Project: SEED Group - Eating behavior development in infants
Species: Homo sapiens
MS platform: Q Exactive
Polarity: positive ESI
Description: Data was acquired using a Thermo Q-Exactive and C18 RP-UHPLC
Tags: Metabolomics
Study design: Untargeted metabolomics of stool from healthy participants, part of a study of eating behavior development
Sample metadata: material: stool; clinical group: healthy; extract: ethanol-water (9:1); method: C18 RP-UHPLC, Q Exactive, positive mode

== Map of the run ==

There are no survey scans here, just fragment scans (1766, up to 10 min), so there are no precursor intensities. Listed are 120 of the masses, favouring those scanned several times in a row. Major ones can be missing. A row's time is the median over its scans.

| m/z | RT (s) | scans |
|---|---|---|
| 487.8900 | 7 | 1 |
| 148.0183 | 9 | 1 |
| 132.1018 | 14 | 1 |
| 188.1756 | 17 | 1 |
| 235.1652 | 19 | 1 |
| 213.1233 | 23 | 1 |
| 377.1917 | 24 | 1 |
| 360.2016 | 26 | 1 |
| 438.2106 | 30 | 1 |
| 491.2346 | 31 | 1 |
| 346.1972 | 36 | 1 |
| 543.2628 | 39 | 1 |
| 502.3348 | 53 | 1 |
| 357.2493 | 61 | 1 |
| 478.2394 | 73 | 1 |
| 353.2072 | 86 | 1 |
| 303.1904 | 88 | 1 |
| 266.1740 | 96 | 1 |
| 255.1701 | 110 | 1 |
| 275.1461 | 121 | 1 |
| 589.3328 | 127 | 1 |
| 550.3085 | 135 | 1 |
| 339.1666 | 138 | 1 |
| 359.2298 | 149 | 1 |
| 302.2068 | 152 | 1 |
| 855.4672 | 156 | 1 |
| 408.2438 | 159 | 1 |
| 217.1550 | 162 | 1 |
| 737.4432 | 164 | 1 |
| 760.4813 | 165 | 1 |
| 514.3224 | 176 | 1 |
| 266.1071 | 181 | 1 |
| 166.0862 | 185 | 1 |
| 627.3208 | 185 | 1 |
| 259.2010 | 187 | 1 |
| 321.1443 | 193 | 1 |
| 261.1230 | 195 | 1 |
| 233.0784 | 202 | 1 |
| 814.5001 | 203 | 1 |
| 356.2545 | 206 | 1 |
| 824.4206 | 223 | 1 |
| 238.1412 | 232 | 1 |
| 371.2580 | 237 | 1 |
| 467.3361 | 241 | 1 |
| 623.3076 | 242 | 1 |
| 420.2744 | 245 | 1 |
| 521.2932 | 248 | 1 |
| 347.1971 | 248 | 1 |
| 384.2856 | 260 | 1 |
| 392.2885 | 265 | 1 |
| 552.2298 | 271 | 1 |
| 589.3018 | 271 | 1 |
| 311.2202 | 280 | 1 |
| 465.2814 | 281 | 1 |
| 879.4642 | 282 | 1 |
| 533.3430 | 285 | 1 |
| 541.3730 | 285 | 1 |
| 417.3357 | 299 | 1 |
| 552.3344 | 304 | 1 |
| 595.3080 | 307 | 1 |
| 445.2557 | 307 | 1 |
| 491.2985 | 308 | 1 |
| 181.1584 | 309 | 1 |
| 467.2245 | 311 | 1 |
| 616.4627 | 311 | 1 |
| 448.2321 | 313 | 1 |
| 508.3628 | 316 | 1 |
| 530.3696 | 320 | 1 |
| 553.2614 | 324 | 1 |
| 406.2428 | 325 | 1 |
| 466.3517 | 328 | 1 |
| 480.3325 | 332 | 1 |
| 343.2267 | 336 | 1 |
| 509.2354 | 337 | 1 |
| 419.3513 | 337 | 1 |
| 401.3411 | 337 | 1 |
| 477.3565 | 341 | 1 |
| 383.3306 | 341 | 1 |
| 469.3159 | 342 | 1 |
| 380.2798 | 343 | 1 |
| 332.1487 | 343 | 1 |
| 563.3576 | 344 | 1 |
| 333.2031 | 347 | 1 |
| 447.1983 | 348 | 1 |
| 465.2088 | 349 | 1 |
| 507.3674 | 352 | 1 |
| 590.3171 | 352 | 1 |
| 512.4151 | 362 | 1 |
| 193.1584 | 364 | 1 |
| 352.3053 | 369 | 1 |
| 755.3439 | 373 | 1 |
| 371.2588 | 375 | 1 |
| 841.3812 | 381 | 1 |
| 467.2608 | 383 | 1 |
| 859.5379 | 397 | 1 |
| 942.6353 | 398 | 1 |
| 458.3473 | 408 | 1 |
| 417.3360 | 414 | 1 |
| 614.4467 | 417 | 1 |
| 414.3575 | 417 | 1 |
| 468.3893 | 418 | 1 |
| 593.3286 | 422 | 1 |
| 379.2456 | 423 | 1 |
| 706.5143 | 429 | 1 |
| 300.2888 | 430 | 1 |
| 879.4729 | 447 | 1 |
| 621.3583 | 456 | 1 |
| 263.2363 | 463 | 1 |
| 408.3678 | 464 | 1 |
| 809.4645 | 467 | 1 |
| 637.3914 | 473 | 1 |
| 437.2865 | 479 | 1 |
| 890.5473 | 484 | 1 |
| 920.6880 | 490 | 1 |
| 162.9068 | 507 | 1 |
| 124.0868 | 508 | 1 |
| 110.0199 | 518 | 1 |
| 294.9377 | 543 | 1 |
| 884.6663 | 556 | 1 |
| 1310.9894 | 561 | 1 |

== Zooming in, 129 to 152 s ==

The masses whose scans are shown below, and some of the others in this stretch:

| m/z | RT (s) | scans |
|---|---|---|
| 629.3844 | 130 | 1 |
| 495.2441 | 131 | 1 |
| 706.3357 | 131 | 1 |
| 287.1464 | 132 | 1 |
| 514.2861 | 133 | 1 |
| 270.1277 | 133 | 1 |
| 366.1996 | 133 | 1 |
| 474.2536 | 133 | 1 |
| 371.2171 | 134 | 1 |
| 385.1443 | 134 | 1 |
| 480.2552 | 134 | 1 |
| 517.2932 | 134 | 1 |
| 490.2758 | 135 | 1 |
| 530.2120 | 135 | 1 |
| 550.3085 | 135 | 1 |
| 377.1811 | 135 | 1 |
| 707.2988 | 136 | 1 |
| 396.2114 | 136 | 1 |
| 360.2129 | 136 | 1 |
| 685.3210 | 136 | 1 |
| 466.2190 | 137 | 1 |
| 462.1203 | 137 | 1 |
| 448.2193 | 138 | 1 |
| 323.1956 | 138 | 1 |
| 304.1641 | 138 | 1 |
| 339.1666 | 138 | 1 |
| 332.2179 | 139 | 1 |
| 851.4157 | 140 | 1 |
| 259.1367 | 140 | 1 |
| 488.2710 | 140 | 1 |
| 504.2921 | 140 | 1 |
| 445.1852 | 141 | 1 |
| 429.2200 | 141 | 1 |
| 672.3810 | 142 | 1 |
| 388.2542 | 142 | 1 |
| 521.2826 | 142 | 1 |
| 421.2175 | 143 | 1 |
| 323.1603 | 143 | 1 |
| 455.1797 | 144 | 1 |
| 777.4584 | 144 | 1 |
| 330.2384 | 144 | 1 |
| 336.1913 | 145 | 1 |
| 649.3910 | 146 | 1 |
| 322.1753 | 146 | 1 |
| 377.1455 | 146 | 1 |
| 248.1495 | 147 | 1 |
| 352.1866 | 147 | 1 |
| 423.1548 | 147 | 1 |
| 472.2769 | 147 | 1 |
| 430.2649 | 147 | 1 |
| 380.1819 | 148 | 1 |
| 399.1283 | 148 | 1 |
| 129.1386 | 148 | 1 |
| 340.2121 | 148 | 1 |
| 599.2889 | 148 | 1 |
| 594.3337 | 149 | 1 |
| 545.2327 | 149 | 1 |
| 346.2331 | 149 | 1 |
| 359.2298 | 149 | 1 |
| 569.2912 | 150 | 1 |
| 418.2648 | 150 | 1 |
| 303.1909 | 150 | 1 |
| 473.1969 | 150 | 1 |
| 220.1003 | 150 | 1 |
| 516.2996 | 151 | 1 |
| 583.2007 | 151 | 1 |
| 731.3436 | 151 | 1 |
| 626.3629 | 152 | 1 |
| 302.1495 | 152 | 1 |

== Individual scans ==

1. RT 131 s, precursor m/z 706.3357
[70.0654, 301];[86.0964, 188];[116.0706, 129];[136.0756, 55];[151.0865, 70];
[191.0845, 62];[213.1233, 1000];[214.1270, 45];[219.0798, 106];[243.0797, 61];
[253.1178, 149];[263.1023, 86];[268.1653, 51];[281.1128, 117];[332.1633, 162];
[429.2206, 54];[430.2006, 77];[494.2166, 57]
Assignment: Small ions: 116.0706 C5H10NO2+, 86.0964 C5H12N+, 70.0654 C4H8N+. Commonly read as 86.0964 (leucine or isoleucine immonium), 70.0654 (proline immonium), though other structures fit. Formula: undetermined. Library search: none.

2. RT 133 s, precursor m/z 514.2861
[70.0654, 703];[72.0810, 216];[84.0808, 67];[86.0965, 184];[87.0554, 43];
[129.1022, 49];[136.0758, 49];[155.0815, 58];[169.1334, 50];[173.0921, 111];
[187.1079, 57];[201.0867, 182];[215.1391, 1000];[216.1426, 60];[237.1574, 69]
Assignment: Small ions: 173.0921 C7H13N2O3+, 155.0815 C7H11N2O2+, 86.0965 C5H12N+, 84.0808 C5H10N+, 72.0810 C4H10N+, 70.0654 C4H8N+. Commonly read as 86.0965 (leucine or isoleucine immonium), 70.0654 (proline immonium), though other structures fit. Candidate ion formulas, none certain: C23H40N5O8+ 0.10. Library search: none.

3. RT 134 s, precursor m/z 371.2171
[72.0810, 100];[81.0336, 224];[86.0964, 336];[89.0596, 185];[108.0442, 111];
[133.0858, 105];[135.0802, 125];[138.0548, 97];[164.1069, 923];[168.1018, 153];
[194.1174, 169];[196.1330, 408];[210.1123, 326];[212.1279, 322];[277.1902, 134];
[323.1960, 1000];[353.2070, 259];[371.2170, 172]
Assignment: Ion formula probably C18H31N2O6+.
Peaks:
  72.0810: C4H10N+
  81.0336: C5H5O+
  86.0964: C5H12N+
  89.0596: C4H9O2+
  108.0442: C6H6NO+
  133.0858: C6H13O3+
  135.0802: C9H11O+
  138.0548: C7H8NO2+
  164.1069: C10H14NO+
  168.1018: C9H14NO2+
  194.1174: C11H16NO2+
  196.1330: C11H18NO2+
  210.1123: C11H16NO3+
  212.1279: C11H18NO3+
  277.1902: C16H25N2O2+
  323.1960: C17H27N2O4+
  353.2070: C18H29N2O5+
  371.2170: C18H31N2O6+ precursor

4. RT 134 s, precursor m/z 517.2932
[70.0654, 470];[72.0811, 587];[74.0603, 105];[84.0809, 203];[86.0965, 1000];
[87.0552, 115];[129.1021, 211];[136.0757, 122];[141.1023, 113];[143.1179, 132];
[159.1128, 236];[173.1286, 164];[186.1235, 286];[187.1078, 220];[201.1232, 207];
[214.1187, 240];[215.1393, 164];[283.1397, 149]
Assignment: Small ions: 173.1286 C8H17N2O2+, 159.1128 C7H15N2O2+, 143.1179 C7H15N2O+, 141.1023 C7H13N2O+, 136.0757 C8H10NO+, 87.0552 C3H7N2O+, 86.0965 C5H12N+, 84.0809 C5H10N+, 74.0603 C3H8NO+, 72.0811 C4H10N+, 70.0654 C4H8N+. Commonly read as 86.0965 (leucine or isoleucine immonium), 84.0809 (lysine or pipecolate immonium), 70.0654 (proline immonium), though other structures fit. Candidate ion formulas, none certain: C27H42N4O4P+ 0.15. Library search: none.

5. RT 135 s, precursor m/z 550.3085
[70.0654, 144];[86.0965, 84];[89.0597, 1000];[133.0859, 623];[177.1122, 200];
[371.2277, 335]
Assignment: Likely formula C22H44O14 ([M+NH4]+, ion C22H48NO14+). Class: Organooxygen compounds.
Peaks:
  89.0597: C4H9O2+
  133.0859: C6H13O3+
  177.1122: C8H17O4+
  371.2277: C16H35O9+
Ranked candidates for C22H44O14 [M+NH4]+:
  OCCOCCOCCOCCOCCOCCOCCOCCOC1OC(CO)C(O)C(O)C1O (in silico), p=0.20
  something else, p=0.80

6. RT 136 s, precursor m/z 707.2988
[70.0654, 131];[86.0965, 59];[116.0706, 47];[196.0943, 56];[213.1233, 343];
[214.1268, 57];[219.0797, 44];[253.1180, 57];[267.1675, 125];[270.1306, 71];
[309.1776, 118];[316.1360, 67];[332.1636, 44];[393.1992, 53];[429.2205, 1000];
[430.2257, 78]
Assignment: Small ions: 86.0965 C5H12N+, 70.0654 C4H8N+. Formula: undetermined. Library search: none.

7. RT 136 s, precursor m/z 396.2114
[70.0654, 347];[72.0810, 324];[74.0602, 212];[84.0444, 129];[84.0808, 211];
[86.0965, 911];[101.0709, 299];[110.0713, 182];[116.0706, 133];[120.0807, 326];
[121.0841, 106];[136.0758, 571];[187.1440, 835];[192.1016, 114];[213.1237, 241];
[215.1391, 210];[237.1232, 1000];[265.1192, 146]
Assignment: Tentatively Thr-Tyr-Ile, CCC(C)C(NC(=O)C(Cc1ccc(O)cc1)NC(=O)C(N)C(C)O)C(=O)O or a related isomer (C19H29N3O6, [M+H]+).
Peaks:
  70.0654: C4H8N+
  72.0810: C4H10N+
  74.0602: C3H8NO+
  84.0444: C4H6NO+
  84.0808: C5H10N+
  86.0965: C5H12N+
  101.0709: C4H9N2O+
  110.0713: C5H8N3+
  116.0706: C5H10NO2+
  120.0807: C8H10N+
  136.0758: C8H10NO+
  187.1440: C9H19N2O2+
  192.1016: C11H14NO2+
  213.1237: C10H17N2O3+
  215.1391: C10H19N2O3+
  237.1232: C12H17N2O3+
  265.1192: C13H17N2O4+

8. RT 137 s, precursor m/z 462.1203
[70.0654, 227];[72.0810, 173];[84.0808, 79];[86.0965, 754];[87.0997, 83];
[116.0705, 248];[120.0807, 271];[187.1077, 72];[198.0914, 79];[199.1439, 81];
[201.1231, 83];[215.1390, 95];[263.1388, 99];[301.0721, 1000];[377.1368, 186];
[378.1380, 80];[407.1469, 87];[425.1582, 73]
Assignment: Small ions: 120.0807 C8H10N+, 116.0705 C5H10NO2+, 86.0965 C5H12N+, 84.0808 C5H10N+, 72.0810 C4H10N+, 70.0654 C4H8N+. Commonly read as 120.0807 (phenylalanine immonium), 86.0965 (leucine or isoleucine immonium), 70.0654 (proline immonium), though other structures fit. Formula: undetermined. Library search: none.

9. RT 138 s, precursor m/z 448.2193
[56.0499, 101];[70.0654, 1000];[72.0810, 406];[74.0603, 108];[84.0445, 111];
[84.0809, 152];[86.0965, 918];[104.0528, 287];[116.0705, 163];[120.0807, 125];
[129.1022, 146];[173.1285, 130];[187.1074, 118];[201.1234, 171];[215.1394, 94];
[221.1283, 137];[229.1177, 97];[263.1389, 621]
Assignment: Ion formula probably C21H30N5O6+.
Peaks:
  56.0499: C3H6N+
  70.0654: C4H8N+
  72.0810: C4H10N+
  74.0603: C3H8NO+
  84.0445: C4H6NO+
  84.0809: C5H10N+
  86.0965: C5H12N+
  116.0705: C5H10NO2+
  120.0807: C8H10N+
  129.1022: C6H13N2O+
  173.1285: C8H17N2O2+
  187.1074: C8H15N2O3+
  201.1234: C9H17N2O3+
  215.1394: C10H19N2O3+
  221.1283: C12H17N2O2+
  229.1177: C10H17N2O4+
  263.1389: C14H19N2O3+

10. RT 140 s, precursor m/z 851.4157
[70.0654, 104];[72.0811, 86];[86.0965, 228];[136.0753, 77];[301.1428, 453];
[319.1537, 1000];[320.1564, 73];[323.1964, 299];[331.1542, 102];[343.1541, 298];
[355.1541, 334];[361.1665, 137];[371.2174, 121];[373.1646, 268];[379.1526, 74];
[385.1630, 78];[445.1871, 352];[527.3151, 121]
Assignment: Small ions: 86.0965 C5H12N+, 72.0811 C4H10N+, 70.0654 C4H8N+. Commonly read as 86.0965 (leucine or isoleucine immonium), though other structures fit. Formula: undetermined. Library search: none.

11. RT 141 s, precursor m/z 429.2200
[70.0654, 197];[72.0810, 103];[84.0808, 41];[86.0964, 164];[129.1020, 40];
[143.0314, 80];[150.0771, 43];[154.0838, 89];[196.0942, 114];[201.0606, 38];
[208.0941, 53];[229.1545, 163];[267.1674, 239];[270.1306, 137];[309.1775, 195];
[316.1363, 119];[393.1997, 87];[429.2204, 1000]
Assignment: Likely formula C18H34N2O8 ([M+Na]+, ion C18H34N2NaO8+).
Peaks:
  70.0654: C4H8N+
  72.0810: C4H10N+
  84.0808: C5H10N+
  86.0964: C5H12N+
  129.1020: C6H13N2O+
  143.0314: C4H8NaO4+
  154.0838: C6H13NNaO2+
  196.0942: C8H15NNaO3+
  201.0606: C5H13O8+
  208.0941: C9H15NNaO3+
  229.1545: C11H21N2O3+
  267.1674: C12H24N2NaO3+
  270.1306: C11H21NNaO5+
  309.1775: C14H26N2NaO4+
  316.1363: C12H23NNaO7+
  429.2204: C18H34N2NaO8+ precursor

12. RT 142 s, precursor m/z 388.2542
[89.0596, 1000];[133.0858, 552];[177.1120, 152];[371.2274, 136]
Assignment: Octaethylene glycol, OCCOCCOCCOCCOCCOCCOCCOCCO; C16H34O9, [M+NH4]+. No standard was run. Class: Organooxygen compounds.
Peaks:
  89.0596: C4H9O2+ (*CCOCCO)
  133.0858: C6H13O3+ (*CCOCCOCCO)
  177.1120: C8H17O4+ (*CCOCCOCCOCCO)
  371.2274: C16H35O9+
Ranked candidates for C16H34O9 [M+NH4]+:
  Octaethylene glycol, OCCOCCOCCOCCOCCOCCOCCOCCO, p=0.90
  something else, p=0.10

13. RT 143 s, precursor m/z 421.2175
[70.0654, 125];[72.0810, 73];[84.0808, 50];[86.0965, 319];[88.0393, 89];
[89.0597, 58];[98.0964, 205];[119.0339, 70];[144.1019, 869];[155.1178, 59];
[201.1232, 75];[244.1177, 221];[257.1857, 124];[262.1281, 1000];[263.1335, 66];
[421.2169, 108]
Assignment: Ion formula probably C18H33N2O9+. A better scan would help confirm this.
Peaks:
  70.0654: C4H8N+
  72.0810: C4H10N+
  84.0808: C5H10N+
  86.0965: C5H12N+
  88.0393: C3H6NO2+
  89.0597: C4H9O2+
  98.0964: C6H12N+
  119.0339: C4H7O4+
  144.1019: C7H14NO2+
  155.1178: C8H15N2O+
  201.1232: C9H17N2O3+
  244.1177: C11H18NO5+
  257.1857: C13H25N2O3+
  262.1281: C11H20NO6+
  421.2169: C18H33N2O9+ precursor

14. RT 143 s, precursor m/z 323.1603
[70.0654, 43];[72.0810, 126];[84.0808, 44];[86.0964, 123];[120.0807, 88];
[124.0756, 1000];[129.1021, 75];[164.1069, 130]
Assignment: Ion formula probably C16H23N2O5+.
Peaks:
  70.0654: C4H8N+
  72.0810: C4H10N+
  84.0808: C5H10N+
  86.0964: C5H12N+
  120.0807: C8H10N+
  124.0756: C7H10NO+
  129.1021: C6H13N2O+
  164.1069: C10H14NO+

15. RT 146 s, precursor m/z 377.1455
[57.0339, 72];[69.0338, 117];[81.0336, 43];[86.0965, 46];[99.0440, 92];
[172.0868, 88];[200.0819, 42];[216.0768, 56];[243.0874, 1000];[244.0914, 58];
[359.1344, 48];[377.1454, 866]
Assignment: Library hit: Riboflavin; C17H20N4O6; [M+H]+; Cc1cc2nc3c(O)nc(=O)nc-3n(CC(O)C(O)C(O)CO)c2cc1C. Compound class: Pteridines and derivatives.
Peaks:
  57.0339: C3H5O+
  69.0338: C4H5O+
  81.0336: C5H5O+
  99.0440: C5H7O2+
  172.0868: C10H10N3+
  200.0819: C11H10N3O+
  216.0768: C11H10N3O2+
  359.1344: C17H19N4O5+
  377.1454: C17H21N4O6+ precursor

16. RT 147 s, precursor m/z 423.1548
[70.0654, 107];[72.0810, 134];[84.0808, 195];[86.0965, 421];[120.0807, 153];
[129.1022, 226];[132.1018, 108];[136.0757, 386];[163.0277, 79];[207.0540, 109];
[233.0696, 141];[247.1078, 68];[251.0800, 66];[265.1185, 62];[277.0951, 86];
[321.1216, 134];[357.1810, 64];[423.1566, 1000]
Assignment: Small ions: 136.0757 C8H10NO+, 132.1018 C6H14NO2+, 120.0807 C8H10N+, 86.0965 C5H12N+, 84.0808 C5H10N+, 72.0810 C4H10N+, 70.0654 C4H8N+. Commonly read as 136.0757 (tyrosine immonium), 120.0807 (phenylalanine immonium), 86.0965 (leucine or isoleucine immonium), though other structures fit. Formula: undetermined. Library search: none.

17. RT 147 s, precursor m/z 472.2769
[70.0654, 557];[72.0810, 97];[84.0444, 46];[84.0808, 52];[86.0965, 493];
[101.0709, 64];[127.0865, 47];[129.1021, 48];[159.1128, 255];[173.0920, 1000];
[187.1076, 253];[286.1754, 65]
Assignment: Likely formula C21H37N5O7 ([M+H]+, ion C21H38N5O7+).
Peaks:
  70.0654: C4H8N+
  72.0810: C4H10N+
  84.0444: C4H6NO+
  84.0808: C5H10N+
  86.0965: C5H12N+
  101.0709: C4H9N2O+
  127.0865: C6H11N2O+
  129.1021: C6H13N2O+
  159.1128: C7H15N2O2+
  173.0920: C7H13N2O3+
  187.1076: C8H15N2O3+
  286.1754: C13H24N3O4+

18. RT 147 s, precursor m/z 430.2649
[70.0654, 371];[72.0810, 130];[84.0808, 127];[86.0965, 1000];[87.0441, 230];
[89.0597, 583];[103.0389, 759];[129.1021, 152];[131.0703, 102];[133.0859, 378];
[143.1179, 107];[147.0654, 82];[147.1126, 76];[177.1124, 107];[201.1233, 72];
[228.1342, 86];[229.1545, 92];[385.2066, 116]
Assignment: Ion formula probably C18H40NO10+.
Peaks:
  87.0441: C4H7O2+
  89.0597: C4H9O2+
  103.0389: C4H7O3+
  131.0703: C6H11O3+
  133.0859: C6H13O3+
  147.0654: C6H11O4+
  177.1124: C8H17O4+
  385.2066: C16H33O10+

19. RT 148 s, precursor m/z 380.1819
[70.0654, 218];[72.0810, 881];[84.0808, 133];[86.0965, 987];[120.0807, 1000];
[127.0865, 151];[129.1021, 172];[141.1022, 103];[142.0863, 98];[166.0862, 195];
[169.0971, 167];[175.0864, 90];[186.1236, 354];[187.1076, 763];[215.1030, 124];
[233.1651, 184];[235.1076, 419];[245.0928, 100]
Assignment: Tentatively Val-Asp-Phe, CC(C)C(N)C(=O)NC(CC(=O)O)C(=O)NC(Cc1ccccc1)C(=O)O or a related isomer (C18H25N3O6, [M+H]+). Class: Polypeptides.
Peaks:
  70.0654: C4H8N+
  72.0810: C4H10N+
  84.0808: C5H10N+
  86.0965: C5H12N+
  120.0807: C8H10N+
  127.0865: C6H11N2O+
  129.1021: C6H13N2O+
  141.1022: C7H13N2O+
  142.0863: C7H12NO2+
  166.0862: C9H12NO2+
  169.0971: C8H13N2O2+
  175.0864: C10H11N2O+
  186.1236: C8H16N3O2+
  187.1076: C8H15N2O3+
  215.1030: C9H15N2O4+
  233.1651: C14H21N2O+
  235.1076: C12H15N2O3+
  245.0928: C13H13N2O3+

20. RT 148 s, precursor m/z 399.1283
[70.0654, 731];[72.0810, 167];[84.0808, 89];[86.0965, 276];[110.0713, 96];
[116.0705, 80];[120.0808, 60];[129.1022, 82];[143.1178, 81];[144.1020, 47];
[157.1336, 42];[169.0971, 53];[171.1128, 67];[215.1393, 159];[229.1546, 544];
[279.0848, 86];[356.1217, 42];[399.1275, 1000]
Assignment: Elutes with scan 15, and together they fit one molecule, C17H20N4O6, as [M+H]+ there and [M+Na]+ here. Tentatively Riboflavin, Cc1cc2nc3c(=O)[nH]c(=O)nc-3n(CC(O)C(O)C(O)CO)c2cc1C or a related isomer (C17H20N4O6, [M+Na]+). This ion alone may not settle the call.
Peaks:
  70.0654: C4H8N+
  72.0810: C4H10N+
  84.0808: C5H10N+
  86.0965: C5H12N+
  110.0713: C5H8N3+
  116.0705: C5H10NO2+
  120.0808: C8H10N+
  129.1022: C6H13N2O+
  143.1178: C7H15N2O+
  144.1020: C7H14NO2+
  169.0971: C8H13N2O2+
  171.1128: C8H15N2O2+
  356.1217: C16H19N3NaO5+
  399.1275: C17H20N4NaO6+ precursor

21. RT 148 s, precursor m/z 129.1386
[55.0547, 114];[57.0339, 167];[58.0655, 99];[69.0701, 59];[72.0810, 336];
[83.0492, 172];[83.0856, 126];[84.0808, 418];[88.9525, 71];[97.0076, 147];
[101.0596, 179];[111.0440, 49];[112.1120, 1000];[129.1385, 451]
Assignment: Likely formula C7H16N2 ([M+H]+, ion C7H17N2+).
Peaks:
  55.0547: C4H7+
  58.0655: C3H8N+
  69.0701: C5H9+
  72.0810: C4H10N+
  83.0856: C6H11+
  84.0808: C5H10N+
  112.1120: C7H14N+
  129.1385: C7H17N2+ precursor

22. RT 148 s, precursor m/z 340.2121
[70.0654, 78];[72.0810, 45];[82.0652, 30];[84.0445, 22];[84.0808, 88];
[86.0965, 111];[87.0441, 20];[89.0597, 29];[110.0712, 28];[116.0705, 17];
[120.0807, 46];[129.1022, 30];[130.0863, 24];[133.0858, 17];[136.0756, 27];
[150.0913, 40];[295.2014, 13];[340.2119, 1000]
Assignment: Ion formula probably C18H30NO5+. This ion alone may not settle the call.
Peaks:
  70.0654: C4H8N+
  72.0810: C4H10N+
  82.0652: C5H8N+
  84.0445: C4H6NO+
  84.0808: C5H10N+
  86.0965: C5H12N+
  87.0441: C4H7O2+
  116.0705: C5H10NO2+
  120.0807: C8H10N+
  130.0863: C6H12NO2+
  136.0756: C8H10NO+
  150.0913: C9H12NO+
  340.2119: C18H30NO5+ precursor

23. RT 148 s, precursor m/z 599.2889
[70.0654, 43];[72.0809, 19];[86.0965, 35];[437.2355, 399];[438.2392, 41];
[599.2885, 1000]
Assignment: Mass differences fit C6H10O5 to 437.2355. Small ions: 86.0965 C5H12N+, 70.0654 C4H8N+. Formula: undetermined. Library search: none.

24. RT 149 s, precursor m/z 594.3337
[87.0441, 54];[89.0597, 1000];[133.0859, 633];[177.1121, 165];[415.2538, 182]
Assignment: Likely formula C24H48O15 ([M+NH4]+, ion C24H52NO15+). Class: Organooxygen compounds.
Peaks:
  87.0441: C4H7O2+
  89.0597: C4H9O2+
  133.0859: C6H13O3+
  177.1121: C8H17O4+
  415.2538: C18H39O10+
Ranked candidates for C24H48O15 [M+NH4]+:
  OCCOCCOCCOCCOCCOCCOCCOCCOCCOC1OC(CO)C(O)C(O)C1O (in silico), p=0.21
  something else, p=0.79

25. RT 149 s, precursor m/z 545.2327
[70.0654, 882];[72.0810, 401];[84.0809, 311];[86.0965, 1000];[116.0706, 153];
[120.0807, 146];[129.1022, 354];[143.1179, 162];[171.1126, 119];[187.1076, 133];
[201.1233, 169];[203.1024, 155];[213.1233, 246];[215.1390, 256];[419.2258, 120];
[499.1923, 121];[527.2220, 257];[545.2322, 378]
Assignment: Mass differences fit H2O to 527.2220, C2H6O to 499.1923. Small ions: 143.1179 C7H15N2O+, 129.1022 C6H13N2O+, 120.0807 C8H10N+, 116.0706 C5H10NO2+, 86.0965 C5H12N+, 84.0809 C5H10N+, 72.0810 C4H10N+, 70.0654 C4H8N+. Commonly read as 86.0965 (leucine or isoleucine immonium), 84.0809 (lysine or pipecolate immonium), 70.0654 (proline immonium), though other structures fit. Candidate ion formulas, none certain: C24H37N2O12+ 0.40. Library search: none.

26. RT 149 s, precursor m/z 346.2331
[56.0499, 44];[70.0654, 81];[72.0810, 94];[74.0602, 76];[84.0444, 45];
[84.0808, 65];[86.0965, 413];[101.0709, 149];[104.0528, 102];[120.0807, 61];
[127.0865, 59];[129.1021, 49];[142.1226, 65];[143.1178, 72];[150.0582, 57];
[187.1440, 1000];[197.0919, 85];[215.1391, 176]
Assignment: Likely formula C16H31N3O5 ([M+H]+, ion C16H32N3O5+). Class: Polypeptides.
Peaks:
  56.0499: C3H6N+
  70.0654: C4H8N+
  72.0810: C4H10N+
  74.0602: C3H8NO+
  84.0444: C4H6NO+
  84.0808: C5H10N+
  86.0965: C5H12N+
  101.0709: C4H9N2O+
  120.0807: C8H10N+
  127.0865: C6H11N2O+
  129.1021: C6H13N2O+
  142.1226: C8H16NO+
  143.1178: C7H15N2O+
  187.1440: C9H19N2O2+
  215.1391: C10H19N2O3+
Ranked candidates for C16H31N3O5 [M+H]+:
  Thr-Ile-Ile, CCC(C)C(NC(=O)C(NC(=O)C(N)C(C)O)C(C)CC)C(=O)O, p=0.13
  Thr-Ile-Leu, CCC(C)C(NC(=O)C(N)C(C)O)C(=O)NC(CC(C)C)C(=O)O, p=0.07
  Thr-Leu-Ile, CCC(C)C(NC(=O)C(CC(C)C)NC(=O)C(N)C(C)O)C(=O)O, p=0.05
  something else, p=0.75

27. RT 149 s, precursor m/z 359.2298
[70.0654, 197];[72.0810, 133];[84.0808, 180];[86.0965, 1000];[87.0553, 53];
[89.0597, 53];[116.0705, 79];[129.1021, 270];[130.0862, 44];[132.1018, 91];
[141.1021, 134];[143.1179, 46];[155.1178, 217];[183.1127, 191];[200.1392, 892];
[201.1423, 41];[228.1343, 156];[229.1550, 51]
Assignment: Likely formula C16H30N4O5 ([M+H]+, ion C16H31N4O5+).
Peaks:
  70.0654: C4H8N+
  72.0810: C4H10N+
  84.0808: C5H10N+
  86.0965: C5H12N+
  87.0553: C3H7N2O+
  89.0597: C4H9O2+
  116.0705: C5H10NO2+
  129.1021: C6H13N2O+
  130.0862: C6H12NO2+
  132.1018: C6H14NO2+
  141.1021: C7H13N2O+
  143.1179: C7H15N2O+
  155.1178: C8H15N2O+
  183.1127: C9H15N2O2+
  200.1392: C9H18N3O2+
  228.1343: C10H18N3O3+
  229.1550: C11H21N2O3+
Ranked candidates for C16H30N4O5 [M+H]+:
  Asn-Ile-Ile, CCC(C)C(NC(=O)C(NC(=O)C(N)CC(N)=O)C(C)CC)C(=O)O, p=0.10
  Asn-Ile-Leu, CCC(C)C(NC(=O)C(N)CC(N)=O)C(=O)NC(CC(C)C)C(=O)O, p=0.04
  Asn-Leu-Ile, CCC(C)C(NC(=O)C(CC(C)C)NC(=O)C(N)CC(N)=O)C(=O)O, p=0.04
  something else, p=0.82

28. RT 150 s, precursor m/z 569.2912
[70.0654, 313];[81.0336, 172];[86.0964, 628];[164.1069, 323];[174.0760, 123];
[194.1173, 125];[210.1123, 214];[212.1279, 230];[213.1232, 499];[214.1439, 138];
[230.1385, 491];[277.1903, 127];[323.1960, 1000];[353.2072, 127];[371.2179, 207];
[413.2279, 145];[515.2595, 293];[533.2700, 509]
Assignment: Mass differences fit 2 H2O to 533.2700, 3 H2O to 515.2595. Small ions: 164.1069 C10H14NO+, 86.0964 C5H12N+, 81.0336 C5H5O+, 70.0654 C4H8N+. Commonly read as 86.0964 (leucine or isoleucine immonium), 70.0654 (proline immonium), though other structures fit. Formula: undetermined. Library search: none.

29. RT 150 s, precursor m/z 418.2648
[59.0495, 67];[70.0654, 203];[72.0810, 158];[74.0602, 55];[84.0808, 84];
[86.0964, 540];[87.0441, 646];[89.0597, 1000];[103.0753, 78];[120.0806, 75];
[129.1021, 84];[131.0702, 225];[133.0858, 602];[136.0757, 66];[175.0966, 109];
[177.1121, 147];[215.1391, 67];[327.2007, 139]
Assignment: Ion formula probably C17H40NO10+.
Peaks:
  59.0495: C3H7O+
  87.0441: C4H7O2+
  89.0597: C4H9O2+
  103.0753: C5H11O2+
  131.0702: C6H11O3+
  133.0858: C6H13O3+
  175.0966: C8H15O4+
  177.1121: C8H17O4+
  327.2007: C14H31O8+

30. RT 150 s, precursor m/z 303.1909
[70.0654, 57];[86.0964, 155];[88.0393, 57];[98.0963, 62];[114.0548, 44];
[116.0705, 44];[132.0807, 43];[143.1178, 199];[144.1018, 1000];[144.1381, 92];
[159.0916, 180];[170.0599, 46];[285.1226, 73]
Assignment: Likely formula C14H26N2O5 ([M+H]+, ion C14H27N2O5+). Class: Carboxylic acids and derivatives.
Peaks:
  70.0654: C4H8N+
  86.0964: C5H12N+
  88.0393: C3H6NO2+
  98.0963: C6H12N+
  114.0548: C5H8NO2+
  116.0705: C5H10NO2+
  132.0807: C9H10N+
  143.1178: C7H15N2O+
  144.1018: C7H14NO2+
  144.1381: C8H18NO+
  159.0916: C10H11N2+

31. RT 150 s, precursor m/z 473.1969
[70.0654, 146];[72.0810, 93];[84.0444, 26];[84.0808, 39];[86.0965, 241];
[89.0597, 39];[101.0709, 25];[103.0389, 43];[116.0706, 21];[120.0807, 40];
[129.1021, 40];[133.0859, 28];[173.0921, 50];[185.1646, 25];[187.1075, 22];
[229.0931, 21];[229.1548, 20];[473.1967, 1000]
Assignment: Candidate ion formulas, none certain: C17H33N2O13+ 0.51. Assuming C17H33N2O13+: assigned product ions: 229.1548 C11H21N2O3+, 187.1075 C8H15N2O3+, 185.1646 C10H21N2O+, 173.0921 C7H13N2O3+, 133.0859 C6H13O3+, 129.1021 C6H13N2O+, 120.0807 C8H10N+, 116.0706 C5H10NO2+, 103.0389 C4H7O3+, 101.0709 C4H9N2O+, 89.0597 C4H9O2+, 86.0965 C5H12N+, 84.0808 C5H10N+, 84.0444 C4H6NO+, 72.0810 C4H10N+, 70.0654 C4H8N+. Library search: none.

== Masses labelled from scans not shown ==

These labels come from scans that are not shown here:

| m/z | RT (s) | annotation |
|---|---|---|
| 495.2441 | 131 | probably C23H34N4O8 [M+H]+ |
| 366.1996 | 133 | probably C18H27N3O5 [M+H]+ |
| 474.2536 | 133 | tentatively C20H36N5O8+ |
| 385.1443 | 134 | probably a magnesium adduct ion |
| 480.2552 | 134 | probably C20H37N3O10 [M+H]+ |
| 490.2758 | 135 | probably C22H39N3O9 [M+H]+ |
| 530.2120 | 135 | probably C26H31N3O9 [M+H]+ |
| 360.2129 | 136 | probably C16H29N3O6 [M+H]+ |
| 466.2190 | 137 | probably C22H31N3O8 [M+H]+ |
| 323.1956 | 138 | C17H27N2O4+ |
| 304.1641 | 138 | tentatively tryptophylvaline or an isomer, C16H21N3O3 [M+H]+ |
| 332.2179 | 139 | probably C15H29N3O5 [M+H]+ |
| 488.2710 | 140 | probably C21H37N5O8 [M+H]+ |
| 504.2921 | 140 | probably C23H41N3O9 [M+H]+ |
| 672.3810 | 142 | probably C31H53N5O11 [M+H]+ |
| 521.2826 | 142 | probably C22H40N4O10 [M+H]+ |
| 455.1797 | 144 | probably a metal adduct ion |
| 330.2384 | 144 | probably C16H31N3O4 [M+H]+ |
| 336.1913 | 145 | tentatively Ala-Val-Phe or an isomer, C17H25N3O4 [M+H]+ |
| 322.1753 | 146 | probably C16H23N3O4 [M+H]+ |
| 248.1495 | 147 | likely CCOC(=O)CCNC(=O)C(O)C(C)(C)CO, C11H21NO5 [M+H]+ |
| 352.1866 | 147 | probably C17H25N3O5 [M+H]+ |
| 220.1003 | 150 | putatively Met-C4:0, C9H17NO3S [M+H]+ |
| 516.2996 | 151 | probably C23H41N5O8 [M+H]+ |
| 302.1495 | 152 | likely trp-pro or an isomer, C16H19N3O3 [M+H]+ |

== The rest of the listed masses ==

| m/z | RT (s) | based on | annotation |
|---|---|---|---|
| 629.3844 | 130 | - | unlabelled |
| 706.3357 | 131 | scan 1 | unlabelled |
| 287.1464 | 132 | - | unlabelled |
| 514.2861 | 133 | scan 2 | unlabelled |
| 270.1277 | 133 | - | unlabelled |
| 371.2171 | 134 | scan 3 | tentatively C18H31N2O6+ |
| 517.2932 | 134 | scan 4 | unlabelled |
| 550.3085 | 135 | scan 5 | probably C22H44O14 [M+NH4]+, in a PEG-type series, so probably a contaminant |
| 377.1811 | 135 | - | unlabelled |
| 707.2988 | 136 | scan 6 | unlabelled |
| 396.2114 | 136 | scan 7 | tentatively Thr-Tyr-Ile or an isomer, C19H29N3O6 [M+H]+ |
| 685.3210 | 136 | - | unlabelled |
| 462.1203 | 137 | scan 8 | unlabelled |
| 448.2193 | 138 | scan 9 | tentatively C21H30N5O6+ |
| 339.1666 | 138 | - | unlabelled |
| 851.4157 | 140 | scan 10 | unlabelled |
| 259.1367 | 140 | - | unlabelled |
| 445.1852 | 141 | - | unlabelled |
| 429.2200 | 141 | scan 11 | probably C18H34N2O8 [M+Na]+ |
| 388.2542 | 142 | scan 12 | Octaethylene glycol, C16H34O9 [M+NH4]+, usually a lab contaminant |
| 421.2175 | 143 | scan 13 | tentatively C18H33N2O9+ |
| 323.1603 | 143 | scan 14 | tentatively C16H23N2O5+ |
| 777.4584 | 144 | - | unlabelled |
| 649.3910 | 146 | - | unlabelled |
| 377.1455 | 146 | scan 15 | putatively Riboflavin, C17H20N4O6 [M+H]+ |
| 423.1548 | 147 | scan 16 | unlabelled |
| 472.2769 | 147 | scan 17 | probably C21H37N5O7 [M+H]+ |
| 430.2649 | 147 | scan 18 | tentatively C18H40NO10+ |
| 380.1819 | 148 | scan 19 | tentatively Val-Asp-Phe or an isomer, C18H25N3O6 [M+H]+ |
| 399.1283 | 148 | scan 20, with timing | probably [M+Na]+ of the molecule that gives 377.1455 (putatively Riboflavin) |
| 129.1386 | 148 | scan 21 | probably C7H16N2 [M+H]+ |
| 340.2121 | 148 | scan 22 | tentatively C18H30NO5+ |
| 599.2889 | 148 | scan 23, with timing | probably [M+Na]+ of the molecule that gives 594.3337 (C24H48O15), in a PEG-type series, so probably a contaminant |
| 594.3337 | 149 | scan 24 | probably C24H48O15 [M+NH4]+, in a PEG-type series, so probably a contaminant |
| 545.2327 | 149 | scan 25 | unlabelled |
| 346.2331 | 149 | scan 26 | probably C16H31N3O5 [M+H]+ |
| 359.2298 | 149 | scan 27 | probably C16H30N4O5 [M+H]+ |
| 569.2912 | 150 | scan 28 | unlabelled |
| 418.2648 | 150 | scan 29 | tentatively C17H40NO10+ |
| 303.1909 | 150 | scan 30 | probably C14H26N2O5 [M+H]+ |
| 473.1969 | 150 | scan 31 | unlabelled |
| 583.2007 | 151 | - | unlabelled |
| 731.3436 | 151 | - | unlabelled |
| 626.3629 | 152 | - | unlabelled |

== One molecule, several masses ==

- At 146 s, 2 masses probably come from one molecule, putatively Riboflavin (C17H20N4O6): 377.1455 [M+H]+ and 399.1283 [M+Na]+.
- At 149 s, 2 masses probably come from one molecule, C24H48O15, in a PEG-type series, so probably a contaminant: 594.3337 [M+NH4]+ and 599.2889 [M+Na]+.